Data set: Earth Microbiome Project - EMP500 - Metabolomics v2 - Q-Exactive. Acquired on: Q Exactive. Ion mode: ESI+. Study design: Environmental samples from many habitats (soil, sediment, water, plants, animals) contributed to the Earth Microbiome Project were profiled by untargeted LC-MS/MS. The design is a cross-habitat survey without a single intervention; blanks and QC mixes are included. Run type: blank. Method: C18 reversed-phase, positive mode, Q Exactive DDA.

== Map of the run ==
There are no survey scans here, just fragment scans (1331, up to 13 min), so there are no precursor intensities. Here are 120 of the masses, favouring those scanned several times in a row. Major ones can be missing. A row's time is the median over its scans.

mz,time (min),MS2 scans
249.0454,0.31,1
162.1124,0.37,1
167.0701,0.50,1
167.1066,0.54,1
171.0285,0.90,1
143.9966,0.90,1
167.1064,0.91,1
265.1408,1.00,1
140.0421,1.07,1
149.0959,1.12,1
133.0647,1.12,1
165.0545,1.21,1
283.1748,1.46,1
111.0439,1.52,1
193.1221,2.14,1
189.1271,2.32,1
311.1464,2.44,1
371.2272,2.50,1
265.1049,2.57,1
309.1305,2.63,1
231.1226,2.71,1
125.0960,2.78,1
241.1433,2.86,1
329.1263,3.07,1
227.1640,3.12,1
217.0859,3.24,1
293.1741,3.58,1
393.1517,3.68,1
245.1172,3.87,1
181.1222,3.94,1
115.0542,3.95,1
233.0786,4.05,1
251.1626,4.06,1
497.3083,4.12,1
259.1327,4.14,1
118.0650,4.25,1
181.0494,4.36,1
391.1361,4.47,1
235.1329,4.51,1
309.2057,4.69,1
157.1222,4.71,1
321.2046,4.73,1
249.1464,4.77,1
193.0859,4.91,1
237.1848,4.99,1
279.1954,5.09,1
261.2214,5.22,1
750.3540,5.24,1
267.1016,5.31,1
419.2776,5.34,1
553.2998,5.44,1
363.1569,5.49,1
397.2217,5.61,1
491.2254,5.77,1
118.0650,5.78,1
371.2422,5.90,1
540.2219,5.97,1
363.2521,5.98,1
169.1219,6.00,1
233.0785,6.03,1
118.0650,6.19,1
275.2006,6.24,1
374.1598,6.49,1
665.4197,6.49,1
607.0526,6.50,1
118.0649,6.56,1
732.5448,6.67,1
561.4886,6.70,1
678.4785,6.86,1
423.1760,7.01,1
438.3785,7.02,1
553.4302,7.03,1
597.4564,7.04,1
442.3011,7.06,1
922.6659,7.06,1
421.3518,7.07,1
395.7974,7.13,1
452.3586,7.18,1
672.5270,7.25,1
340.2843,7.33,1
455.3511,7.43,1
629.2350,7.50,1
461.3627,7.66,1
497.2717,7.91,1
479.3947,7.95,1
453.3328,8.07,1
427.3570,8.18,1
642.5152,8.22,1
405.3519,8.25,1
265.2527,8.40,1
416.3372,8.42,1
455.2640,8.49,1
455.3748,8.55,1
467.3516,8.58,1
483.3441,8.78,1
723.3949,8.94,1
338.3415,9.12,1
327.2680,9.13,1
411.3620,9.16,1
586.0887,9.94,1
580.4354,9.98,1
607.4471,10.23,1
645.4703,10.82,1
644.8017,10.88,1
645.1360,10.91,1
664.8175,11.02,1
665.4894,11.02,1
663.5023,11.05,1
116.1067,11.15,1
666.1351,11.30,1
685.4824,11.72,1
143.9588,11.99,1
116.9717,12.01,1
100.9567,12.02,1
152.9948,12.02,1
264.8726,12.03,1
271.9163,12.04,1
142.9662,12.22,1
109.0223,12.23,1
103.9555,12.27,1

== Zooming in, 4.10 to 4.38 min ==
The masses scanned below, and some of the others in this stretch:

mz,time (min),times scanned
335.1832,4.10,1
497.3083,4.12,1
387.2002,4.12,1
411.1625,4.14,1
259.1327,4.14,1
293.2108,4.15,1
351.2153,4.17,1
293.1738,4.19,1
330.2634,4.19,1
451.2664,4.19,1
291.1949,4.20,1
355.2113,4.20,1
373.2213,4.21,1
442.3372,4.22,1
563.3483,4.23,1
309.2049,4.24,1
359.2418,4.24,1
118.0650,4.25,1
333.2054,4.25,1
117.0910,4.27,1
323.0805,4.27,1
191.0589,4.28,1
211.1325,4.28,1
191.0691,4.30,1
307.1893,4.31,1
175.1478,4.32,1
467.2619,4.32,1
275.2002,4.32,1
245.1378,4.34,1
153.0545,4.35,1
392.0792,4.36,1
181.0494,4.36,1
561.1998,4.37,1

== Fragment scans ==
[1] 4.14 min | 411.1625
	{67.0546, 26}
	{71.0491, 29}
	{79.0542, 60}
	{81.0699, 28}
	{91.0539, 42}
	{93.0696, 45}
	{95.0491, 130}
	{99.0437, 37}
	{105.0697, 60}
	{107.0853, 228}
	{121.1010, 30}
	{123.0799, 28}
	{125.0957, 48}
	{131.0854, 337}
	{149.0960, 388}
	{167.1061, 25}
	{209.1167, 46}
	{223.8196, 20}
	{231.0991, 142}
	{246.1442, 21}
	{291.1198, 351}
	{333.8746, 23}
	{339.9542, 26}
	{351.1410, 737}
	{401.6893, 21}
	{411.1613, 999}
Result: Likely formula C18H28O9 ([M+Na]+, ion C18H28NaO9+).
Peak assignments:
411.1613 precursor
351.1410 C16H24NaO7+
291.1198 C14H20NaO5+
231.0991 C12H16NaO3+
209.1167 C12H17O3+
149.0960 C10H13O+
131.0854 C10H11+
125.0957 C8H13O+
121.1010 C9H13+
107.0853 C8H11+
105.0697 C8H9+
99.0437 C5H7O2+
95.0491 C6H7O+
93.0696 C7H9+
91.0539 C7H7+
79.0542 C6H7+
Chance of each structure for C18H28O9 [M+Na]+:
CC(=O)OCC(OC(C)=O)C1(C)CCC(C(C)(COC(C)=O)OC(C)=O)O1 (0.19)
CC(=O)OCC(C)C(OC(C)=O)C1OC(OC(C)=O)CC(OC(C)=O)C1C (0.03)
CC(=O)OC(C)CC(CC(CC(CC=O)OC(C)=O)OC(C)=O)OC(C)=O (in silico) (0.03)
something else (0.75)

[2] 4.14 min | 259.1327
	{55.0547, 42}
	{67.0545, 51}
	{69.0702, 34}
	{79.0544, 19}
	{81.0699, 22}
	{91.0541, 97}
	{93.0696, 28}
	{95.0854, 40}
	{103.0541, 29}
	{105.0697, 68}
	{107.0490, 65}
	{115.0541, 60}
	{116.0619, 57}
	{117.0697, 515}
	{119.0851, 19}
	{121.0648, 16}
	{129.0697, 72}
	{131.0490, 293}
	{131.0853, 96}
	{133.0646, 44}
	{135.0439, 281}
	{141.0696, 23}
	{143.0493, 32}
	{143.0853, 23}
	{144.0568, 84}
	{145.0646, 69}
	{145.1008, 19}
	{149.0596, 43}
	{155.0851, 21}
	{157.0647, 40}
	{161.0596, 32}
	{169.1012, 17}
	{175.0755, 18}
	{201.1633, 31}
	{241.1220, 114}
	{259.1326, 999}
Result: The ion is C16H19O3+.
Peak assignments:
259.1326 precursor
241.1220 C16H17O2+
161.0596 C10H9O2+
157.0647 C11H9O+
155.0851 C12H11+
149.0596 C9H9O2+
145.0646 C10H9O+
144.0568 C10H8O+•
143.0853 C11H11+
143.0493 C10H7O+
141.0696 C11H9+
135.0439 C8H7O2+
133.0646 C9H9O+
131.0853 C10H11+
131.0490 C9H7O+
129.0697 C10H9+
117.0697 C9H9+
116.0619 C9H8+•
115.0541 C9H7+
107.0490 C7H7O+
105.0697 C8H9+
103.0541 C8H7+
95.0854 C7H11+
93.0696 C7H9+
91.0541 C7H7+
81.0699 C6H9+
69.0702 C5H9+
67.0545 C5H7+
55.0547 C4H7+

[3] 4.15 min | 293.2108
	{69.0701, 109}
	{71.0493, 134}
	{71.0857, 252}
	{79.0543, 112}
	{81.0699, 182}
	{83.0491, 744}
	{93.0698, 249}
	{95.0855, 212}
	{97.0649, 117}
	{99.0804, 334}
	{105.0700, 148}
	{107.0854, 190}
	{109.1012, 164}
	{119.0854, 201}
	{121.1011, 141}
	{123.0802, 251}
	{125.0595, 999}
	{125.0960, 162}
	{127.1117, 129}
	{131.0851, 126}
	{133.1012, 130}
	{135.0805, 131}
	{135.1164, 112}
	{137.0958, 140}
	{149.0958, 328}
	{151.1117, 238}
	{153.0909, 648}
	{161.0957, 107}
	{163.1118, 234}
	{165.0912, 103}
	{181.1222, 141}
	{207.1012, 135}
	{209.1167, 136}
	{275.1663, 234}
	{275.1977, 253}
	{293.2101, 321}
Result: Likely formula C18H28O3 ([M+H]+, ion C18H29O3+).
Peak assignments:
293.2101 precursor
209.1167 C12H17O3+
207.1012 C12H15O3+
181.1222 C11H17O2+
165.0912 C10H13O2+
163.1118 C11H15O+
161.0957 C11H13O+
153.0909 C9H13O2+
151.1117 C10H15O+
149.0958 C10H13O+
137.0958 C9H13O+
135.1164 C10H15+
135.0805 C9H11O+
133.1012 C10H13+
131.0851 C10H11+
127.1117 C8H15O+
125.0960 C8H13O+
125.0595 C7H9O2+
123.0802 C8H11O+
121.1011 C9H13+
119.0854 C9H11+
109.1012 C8H13+
107.0854 C8H11+
105.0700 C8H9+
99.0804 C6H11O+
97.0649 C6H9O+
95.0855 C7H11+
93.0698 C7H9+
83.0491 C5H7O+
81.0699 C6H9+
79.0543 C6H7+
71.0857 C5H11+
71.0493 C4H7O+
69.0701 C5H9+

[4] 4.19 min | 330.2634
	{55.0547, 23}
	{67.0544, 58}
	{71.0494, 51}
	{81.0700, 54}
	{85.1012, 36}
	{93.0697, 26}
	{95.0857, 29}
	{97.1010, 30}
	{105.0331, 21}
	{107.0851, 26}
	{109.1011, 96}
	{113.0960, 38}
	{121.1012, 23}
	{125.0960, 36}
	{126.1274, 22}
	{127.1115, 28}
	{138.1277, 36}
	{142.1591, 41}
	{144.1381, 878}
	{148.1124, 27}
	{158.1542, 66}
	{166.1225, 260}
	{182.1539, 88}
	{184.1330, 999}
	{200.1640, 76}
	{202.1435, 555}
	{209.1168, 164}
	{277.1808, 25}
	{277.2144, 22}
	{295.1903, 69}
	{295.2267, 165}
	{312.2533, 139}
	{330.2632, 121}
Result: The ion is C18H36NO4+.
Peak assignments:
330.2632 precursor
312.2533 C18H34NO3+
295.2267 C18H31O3+
202.1435 C10H20NO3+
200.1640 C11H22NO2+
184.1330 C10H18NO2+
182.1539 C11H20NO+
166.1225 C10H16NO+
158.1542 C9H20NO+
144.1381 C8H18NO+
142.1591 C9H20N+
109.1011 C8H13+
81.0700 C6H9+
71.0494 C4H7O+
67.0544 C5H7+

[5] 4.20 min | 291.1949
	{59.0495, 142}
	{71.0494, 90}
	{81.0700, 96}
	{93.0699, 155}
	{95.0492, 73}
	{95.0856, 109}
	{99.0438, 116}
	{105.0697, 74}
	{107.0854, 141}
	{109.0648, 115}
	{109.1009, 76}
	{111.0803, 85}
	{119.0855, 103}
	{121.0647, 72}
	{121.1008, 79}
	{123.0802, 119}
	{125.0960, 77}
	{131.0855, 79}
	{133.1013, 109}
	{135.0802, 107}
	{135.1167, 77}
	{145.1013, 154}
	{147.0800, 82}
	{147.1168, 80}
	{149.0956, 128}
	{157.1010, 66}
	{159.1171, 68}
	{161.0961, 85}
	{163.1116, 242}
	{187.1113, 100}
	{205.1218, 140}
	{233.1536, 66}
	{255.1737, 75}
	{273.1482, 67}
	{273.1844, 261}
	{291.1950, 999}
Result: Level 3: related to the [M+H]+ ion of Isopetasol, CC(C)=C1CC2(C)C(=CC1=O)CCC(O)C2C, with +C3H4O (+56.0262 Da). Ion C18H27O3+, neutral C18H26O3. Treat the relationship as a lead only.
Peak assignments:
291.1950 precursor
273.1844 C18H25O2+
255.1737 C18H23O+
205.1218 C13H17O2+
187.1113 C13H15O+
163.1116 C11H15O+
161.0961 C11H13O+
159.1171 C12H15+
157.1010 C12H13+
149.0956 C10H13O+
147.1168 C11H15+
147.0800 C10H11O+
145.1013 C11H13+
135.1167 C10H15+
135.0802 C9H11O+
133.1013 C10H13+
131.0855 C10H11+
125.0960 C8H13O+
123.0802 C8H11O+
121.1008 C9H13+
121.0647 C8H9O+
119.0855 C9H11+
111.0803 C7H11O+
109.1009 C8H13+
109.0648 C7H9O+
107.0854 C8H11+
105.0697 C8H9+
99.0438 C5H7O2+
95.0856 C7H11+
95.0492 C6H7O+
93.0699 C7H9+
81.0700 C6H9+

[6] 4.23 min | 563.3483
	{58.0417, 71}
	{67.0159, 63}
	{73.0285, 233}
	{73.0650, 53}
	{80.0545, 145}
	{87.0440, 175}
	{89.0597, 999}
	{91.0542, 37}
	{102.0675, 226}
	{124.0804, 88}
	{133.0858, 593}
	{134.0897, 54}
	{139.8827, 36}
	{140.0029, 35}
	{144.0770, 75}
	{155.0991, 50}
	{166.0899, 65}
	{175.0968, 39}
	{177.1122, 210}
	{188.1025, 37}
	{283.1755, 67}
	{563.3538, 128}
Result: Low-mass fragments fit 144.0770 C5H10N3O2+, 133.0858 C6H13O3+, 89.0597 C4H9O2+, 87.0440 C4H7O2+, 73.0650 C4H9O+, 73.0285 C3H5O2+.

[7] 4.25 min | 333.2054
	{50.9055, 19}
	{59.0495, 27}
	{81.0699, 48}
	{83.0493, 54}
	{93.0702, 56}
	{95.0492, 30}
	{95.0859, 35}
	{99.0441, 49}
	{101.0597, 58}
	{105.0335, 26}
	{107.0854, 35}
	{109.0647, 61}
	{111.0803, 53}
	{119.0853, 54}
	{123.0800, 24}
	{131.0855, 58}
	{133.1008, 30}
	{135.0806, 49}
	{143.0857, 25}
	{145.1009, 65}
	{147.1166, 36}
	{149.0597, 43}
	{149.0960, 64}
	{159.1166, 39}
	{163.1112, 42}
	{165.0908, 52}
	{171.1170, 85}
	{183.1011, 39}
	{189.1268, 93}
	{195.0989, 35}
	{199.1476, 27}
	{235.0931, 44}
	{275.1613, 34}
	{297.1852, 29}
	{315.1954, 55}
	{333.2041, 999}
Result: The ion is C20H29O4+.
Peak assignments:
333.2041 precursor
315.1954 C20H27O3+
297.1852 C20H25O2+
199.1476 C15H19+
189.1268 C13H17O+
183.1011 C10H15O3+
171.1170 C13H15+
165.0908 C10H13O2+
163.1112 C11H15O+
159.1166 C12H15+
149.0960 C10H13O+
149.0597 C9H9O2+
147.1166 C11H15+
145.1009 C11H13+
143.0857 C11H11+
135.0806 C9H11O+
133.1008 C10H13+
131.0855 C10H11+
123.0800 C8H11O+
119.0853 C9H11+
111.0803 C7H11O+
109.0647 C7H9O+
107.0854 C8H11+
105.0335 C7H5O+
101.0597 C5H9O2+
99.0441 C5H7O2+
95.0859 C7H11+
95.0492 C6H7O+
93.0702 C7H9+
83.0493 C5H7O+
81.0699 C6H9+
59.0495 C3H7O+

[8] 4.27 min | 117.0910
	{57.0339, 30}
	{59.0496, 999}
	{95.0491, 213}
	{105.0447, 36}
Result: The ion is C6H13O2+.
Peak assignments:
59.0496 C3H7O+

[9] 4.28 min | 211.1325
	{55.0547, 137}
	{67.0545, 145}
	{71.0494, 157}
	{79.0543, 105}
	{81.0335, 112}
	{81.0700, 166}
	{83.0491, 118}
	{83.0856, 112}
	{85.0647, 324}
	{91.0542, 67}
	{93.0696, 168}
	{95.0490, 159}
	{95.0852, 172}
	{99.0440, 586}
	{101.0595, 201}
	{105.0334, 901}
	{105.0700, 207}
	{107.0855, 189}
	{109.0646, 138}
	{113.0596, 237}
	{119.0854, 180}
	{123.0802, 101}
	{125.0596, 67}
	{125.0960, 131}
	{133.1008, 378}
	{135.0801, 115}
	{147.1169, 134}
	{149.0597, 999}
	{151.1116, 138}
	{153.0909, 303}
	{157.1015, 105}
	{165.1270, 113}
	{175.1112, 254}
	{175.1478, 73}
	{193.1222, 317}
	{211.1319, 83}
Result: The ion is C12H19O3+.
Peak assignments:
211.1319 precursor
193.1222 C12H17O2+
175.1112 C12H15O+
165.1270 C11H17O+
157.1015 C12H13+
153.0909 C9H13O2+
151.1116 C10H15O+
149.0597 C9H9O2+
147.1169 C11H15+
135.0801 C9H11O+
133.1008 C10H13+
125.0960 C8H13O+
125.0596 C7H9O2+
123.0802 C8H11O+
119.0854 C9H11+
113.0596 C6H9O2+
109.0646 C7H9O+
107.0855 C8H11+
105.0700 C8H9+
105.0334 C7H5O+
101.0595 C5H9O2+
99.0440 C5H7O2+
95.0852 C7H11+
95.0490 C6H7O+
93.0696 C7H9+
91.0542 C7H7+
85.0647 C5H9O+
83.0856 C6H11+
83.0491 C5H7O+
81.0700 C6H9+
81.0335 C5H5O+
79.0543 C6H7+
71.0494 C4H7O+
67.0545 C5H7+
55.0547 C4H7+

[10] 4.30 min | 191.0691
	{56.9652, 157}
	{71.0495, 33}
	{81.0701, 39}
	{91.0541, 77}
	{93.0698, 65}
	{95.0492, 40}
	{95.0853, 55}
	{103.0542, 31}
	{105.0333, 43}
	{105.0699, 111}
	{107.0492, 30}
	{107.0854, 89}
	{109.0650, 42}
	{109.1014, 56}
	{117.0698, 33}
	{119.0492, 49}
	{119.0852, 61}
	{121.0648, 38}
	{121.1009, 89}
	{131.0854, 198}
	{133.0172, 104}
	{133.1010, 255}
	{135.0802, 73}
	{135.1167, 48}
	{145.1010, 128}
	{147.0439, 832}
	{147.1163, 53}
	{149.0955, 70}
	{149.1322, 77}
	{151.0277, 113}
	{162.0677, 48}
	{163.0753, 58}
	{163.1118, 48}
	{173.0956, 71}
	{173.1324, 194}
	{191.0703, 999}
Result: The ion is C11H11O3+.
Peak assignments:
191.0703 precursor
163.0753 C10H11O2+
147.0439 C9H7O2+
135.0802 C9H11O+
121.0648 C8H9O+
119.0852 C9H11+
119.0492 C8H7O+
109.0650 C7H9O+
107.0854 C8H11+
105.0699 C8H9+
105.0333 C7H5O+
95.0492 C6H7O+
93.0698 C7H9+
91.0541 C7H7+
71.0495 C4H7O+

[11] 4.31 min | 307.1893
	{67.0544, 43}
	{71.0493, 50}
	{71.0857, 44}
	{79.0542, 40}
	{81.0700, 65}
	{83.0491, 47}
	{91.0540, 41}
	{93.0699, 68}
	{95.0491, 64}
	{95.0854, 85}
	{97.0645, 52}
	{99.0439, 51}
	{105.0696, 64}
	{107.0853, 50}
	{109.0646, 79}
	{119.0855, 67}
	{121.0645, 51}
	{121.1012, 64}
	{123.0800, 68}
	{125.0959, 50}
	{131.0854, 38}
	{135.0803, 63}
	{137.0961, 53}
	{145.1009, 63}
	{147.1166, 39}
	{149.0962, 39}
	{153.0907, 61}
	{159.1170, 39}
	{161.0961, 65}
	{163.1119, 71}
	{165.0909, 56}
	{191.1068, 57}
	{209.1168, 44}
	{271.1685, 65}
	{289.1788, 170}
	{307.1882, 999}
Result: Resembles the [M+H-H2O]+ spectrum of FA 18:3;O2 (m/z 293.2111); the precursor differs by +O -H2. Ion formula C18H27O4+. The formula is firmer than the structure.
Peak assignments:
307.1882 precursor
289.1788 C18H25O3+
191.1068 C12H15O2+
165.0909 C10H13O2+
163.1119 C11H15O+
161.0961 C11H13O+
159.1170 C12H15+
149.0962 C10H13O+
147.1166 C11H15+
145.1009 C11H13+
137.0961 C9H13O+
135.0803 C9H11O+
131.0854 C10H11+
125.0959 C8H13O+
123.0800 C8H11O+
121.1012 C9H13+
121.0645 C8H9O+
119.0855 C9H11+
109.0646 C7H9O+
107.0853 C8H11+
105.0696 C8H9+
99.0439 C5H7O2+
97.0645 C6H9O+
95.0854 C7H11+
95.0491 C6H7O+
93.0699 C7H9+
91.0540 C7H7+
83.0491 C5H7O+
81.0700 C6H9+
79.0542 C6H7+
71.0493 C4H7O+
67.0544 C5H7+

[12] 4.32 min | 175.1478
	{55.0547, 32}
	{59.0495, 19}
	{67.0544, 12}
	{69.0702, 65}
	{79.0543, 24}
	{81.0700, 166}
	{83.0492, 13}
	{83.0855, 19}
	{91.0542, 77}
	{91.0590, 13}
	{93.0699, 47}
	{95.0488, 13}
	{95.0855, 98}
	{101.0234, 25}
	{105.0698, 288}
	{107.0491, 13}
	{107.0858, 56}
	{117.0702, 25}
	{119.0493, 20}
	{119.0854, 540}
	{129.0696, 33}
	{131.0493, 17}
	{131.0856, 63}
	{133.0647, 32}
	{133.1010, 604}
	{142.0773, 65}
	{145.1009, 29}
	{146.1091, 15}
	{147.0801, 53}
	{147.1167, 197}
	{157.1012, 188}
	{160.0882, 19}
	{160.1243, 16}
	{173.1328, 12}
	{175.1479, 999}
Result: The ion is C13H19+.
Peak assignments:
175.1479 precursor
147.1167 C11H15+
145.1009 C11H13+
133.1010 C10H13+
131.0856 C10H11+
119.0854 C9H11+
117.0702 C9H9+
107.0858 C8H11+
105.0698 C8H9+
95.0855 C7H11+
93.0699 C7H9+
91.0542 C7H7+
81.0700 C6H9+
69.0702 C5H9+
55.0547 C4H7+
Chance of each structure for C13H20O [M+H-H2O]+:
2,5,5-trimethyl-1,3,6,7-tetrahydronaphthalen-2-ol, CC1(O)CC=C2C(=CCCC2(C)C)C1 (0.12)
CC1=CC2=CC(O)CC(C)(C)C2CC1 (in silico) (0.03)
something else (0.85)

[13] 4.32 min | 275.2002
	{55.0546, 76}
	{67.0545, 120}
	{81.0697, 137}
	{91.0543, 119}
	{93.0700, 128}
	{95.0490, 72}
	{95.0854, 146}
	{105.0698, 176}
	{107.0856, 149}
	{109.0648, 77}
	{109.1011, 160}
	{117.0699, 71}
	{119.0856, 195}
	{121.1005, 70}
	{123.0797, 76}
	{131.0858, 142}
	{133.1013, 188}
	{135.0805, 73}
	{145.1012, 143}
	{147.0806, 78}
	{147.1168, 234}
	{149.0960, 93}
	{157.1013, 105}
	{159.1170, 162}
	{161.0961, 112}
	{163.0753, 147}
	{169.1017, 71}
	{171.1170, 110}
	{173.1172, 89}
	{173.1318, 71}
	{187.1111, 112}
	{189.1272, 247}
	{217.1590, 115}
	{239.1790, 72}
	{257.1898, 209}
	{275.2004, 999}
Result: The ion is C18H27O2+.
Peak assignments:
275.2004 precursor
257.1898 C18H25O+
239.1790 C18H23+
217.1590 C15H21O+
189.1272 C13H17O+
187.1111 C13H15O+
173.1318 C13H17+
171.1170 C13H15+
163.0753 C10H11O2+
161.0961 C11H13O+
159.1170 C12H15+
157.1013 C12H13+
149.0960 C10H13O+
147.1168 C11H15+
147.0806 C10H11O+
145.1012 C11H13+
135.0805 C9H11O+
133.1013 C10H13+
131.0858 C10H11+
123.0797 C8H11O+
121.1005 C9H13+
119.0856 C9H11+
117.0699 C9H9+
109.1011 C8H13+
109.0648 C7H9O+
107.0856 C8H11+
105.0698 C8H9+
95.0854 C7H11+
95.0490 C6H7O+
93.0700 C7H9+
91.0543 C7H7+
81.0697 C6H9+
67.0545 C5H7+
55.0546 C4H7+

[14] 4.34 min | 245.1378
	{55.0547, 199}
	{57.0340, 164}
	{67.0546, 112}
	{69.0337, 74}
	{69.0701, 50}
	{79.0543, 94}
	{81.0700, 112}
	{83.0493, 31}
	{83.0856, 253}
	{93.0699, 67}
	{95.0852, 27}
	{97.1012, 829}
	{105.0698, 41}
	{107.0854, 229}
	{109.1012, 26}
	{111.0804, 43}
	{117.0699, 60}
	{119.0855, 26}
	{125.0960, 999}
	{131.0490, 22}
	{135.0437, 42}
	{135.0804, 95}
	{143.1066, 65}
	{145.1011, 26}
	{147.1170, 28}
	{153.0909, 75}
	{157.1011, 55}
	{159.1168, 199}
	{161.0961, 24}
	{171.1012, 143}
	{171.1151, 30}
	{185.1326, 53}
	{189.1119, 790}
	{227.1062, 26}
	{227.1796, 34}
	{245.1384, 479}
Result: The ion is C12H21O5+.
Peak assignments:
245.1384 precursor
189.1119 C9H17O4+
171.1012 C9H15O3+
153.0909 C9H13O2+
143.1066 C8H15O2+
135.0804 C9H11O+
125.0960 C8H13O+
117.0699 C9H9+
111.0804 C7H11O+
107.0854 C8H11+
105.0698 C8H9+
97.1012 C7H13+
93.0699 C7H9+
83.0856 C6H11+
81.0700 C6H9+
79.0543 C6H7+
69.0701 C5H9+
69.0337 C4H5O+
67.0546 C5H7+
57.0340 C3H5O+
55.0547 C4H7+

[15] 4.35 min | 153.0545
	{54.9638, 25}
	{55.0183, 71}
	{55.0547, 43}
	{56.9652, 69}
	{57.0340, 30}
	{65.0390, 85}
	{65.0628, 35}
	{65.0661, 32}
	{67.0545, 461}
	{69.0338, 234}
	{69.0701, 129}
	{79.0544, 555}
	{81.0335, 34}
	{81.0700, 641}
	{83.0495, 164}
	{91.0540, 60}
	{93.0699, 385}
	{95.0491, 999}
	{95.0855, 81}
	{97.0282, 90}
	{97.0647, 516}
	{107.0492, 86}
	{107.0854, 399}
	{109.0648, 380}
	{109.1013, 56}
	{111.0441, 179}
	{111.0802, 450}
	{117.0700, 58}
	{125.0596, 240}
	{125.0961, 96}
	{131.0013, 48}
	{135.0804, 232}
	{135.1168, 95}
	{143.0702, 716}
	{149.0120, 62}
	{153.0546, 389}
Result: The ion is C8H9O3+.
Peak assignments:
153.0546 precursor
125.0596 C7H9O2+
111.0441 C6H7O2+
109.0648 C7H9O+
107.0492 C7H7O+
97.0647 C6H9O+
97.0282 C5H5O2+
95.0491 C6H7O+
91.0540 C7H7+
83.0495 C5H7O+
81.0700 C6H9+
79.0544 C6H7+
69.0701 C5H9+
69.0338 C4H5O+
67.0545 C5H7+
65.0390 C5H5+
55.0547 C4H7+
55.0183 C3H3O+

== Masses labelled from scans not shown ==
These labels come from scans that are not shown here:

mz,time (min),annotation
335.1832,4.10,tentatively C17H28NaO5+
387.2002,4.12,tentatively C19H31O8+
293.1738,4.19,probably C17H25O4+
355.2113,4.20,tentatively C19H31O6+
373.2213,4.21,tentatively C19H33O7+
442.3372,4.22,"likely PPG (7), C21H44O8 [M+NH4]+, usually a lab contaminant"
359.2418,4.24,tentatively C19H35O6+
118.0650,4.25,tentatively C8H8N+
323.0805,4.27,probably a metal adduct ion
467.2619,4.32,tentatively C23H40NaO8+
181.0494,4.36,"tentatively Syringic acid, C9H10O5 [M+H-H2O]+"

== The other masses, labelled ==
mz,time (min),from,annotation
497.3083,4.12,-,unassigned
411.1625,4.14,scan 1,probably C18H28O9 [M+Na]+
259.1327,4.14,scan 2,C16H19O3+
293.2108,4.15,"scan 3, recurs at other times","probably C18H28O3 [M+H]+ (perhaps background, or a peak's tail)"
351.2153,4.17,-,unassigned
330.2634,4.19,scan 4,C18H36NO4+
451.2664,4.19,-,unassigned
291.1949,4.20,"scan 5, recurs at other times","probably C18H26O3 [M+H]+ (perhaps background, or a peak's tail)"
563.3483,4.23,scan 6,unassigned
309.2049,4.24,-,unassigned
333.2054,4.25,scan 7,C20H29O4+
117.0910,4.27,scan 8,C6H13O2+
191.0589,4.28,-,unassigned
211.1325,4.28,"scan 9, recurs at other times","C12H19O3+ (perhaps background, or a peak's tail)"
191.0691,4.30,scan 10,C11H11O3+
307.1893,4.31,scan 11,C18H27O4+
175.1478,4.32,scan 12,C13H19+
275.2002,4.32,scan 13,C18H27O2+
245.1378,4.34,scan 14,C12H21O5+
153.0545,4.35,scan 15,C8H9O3+
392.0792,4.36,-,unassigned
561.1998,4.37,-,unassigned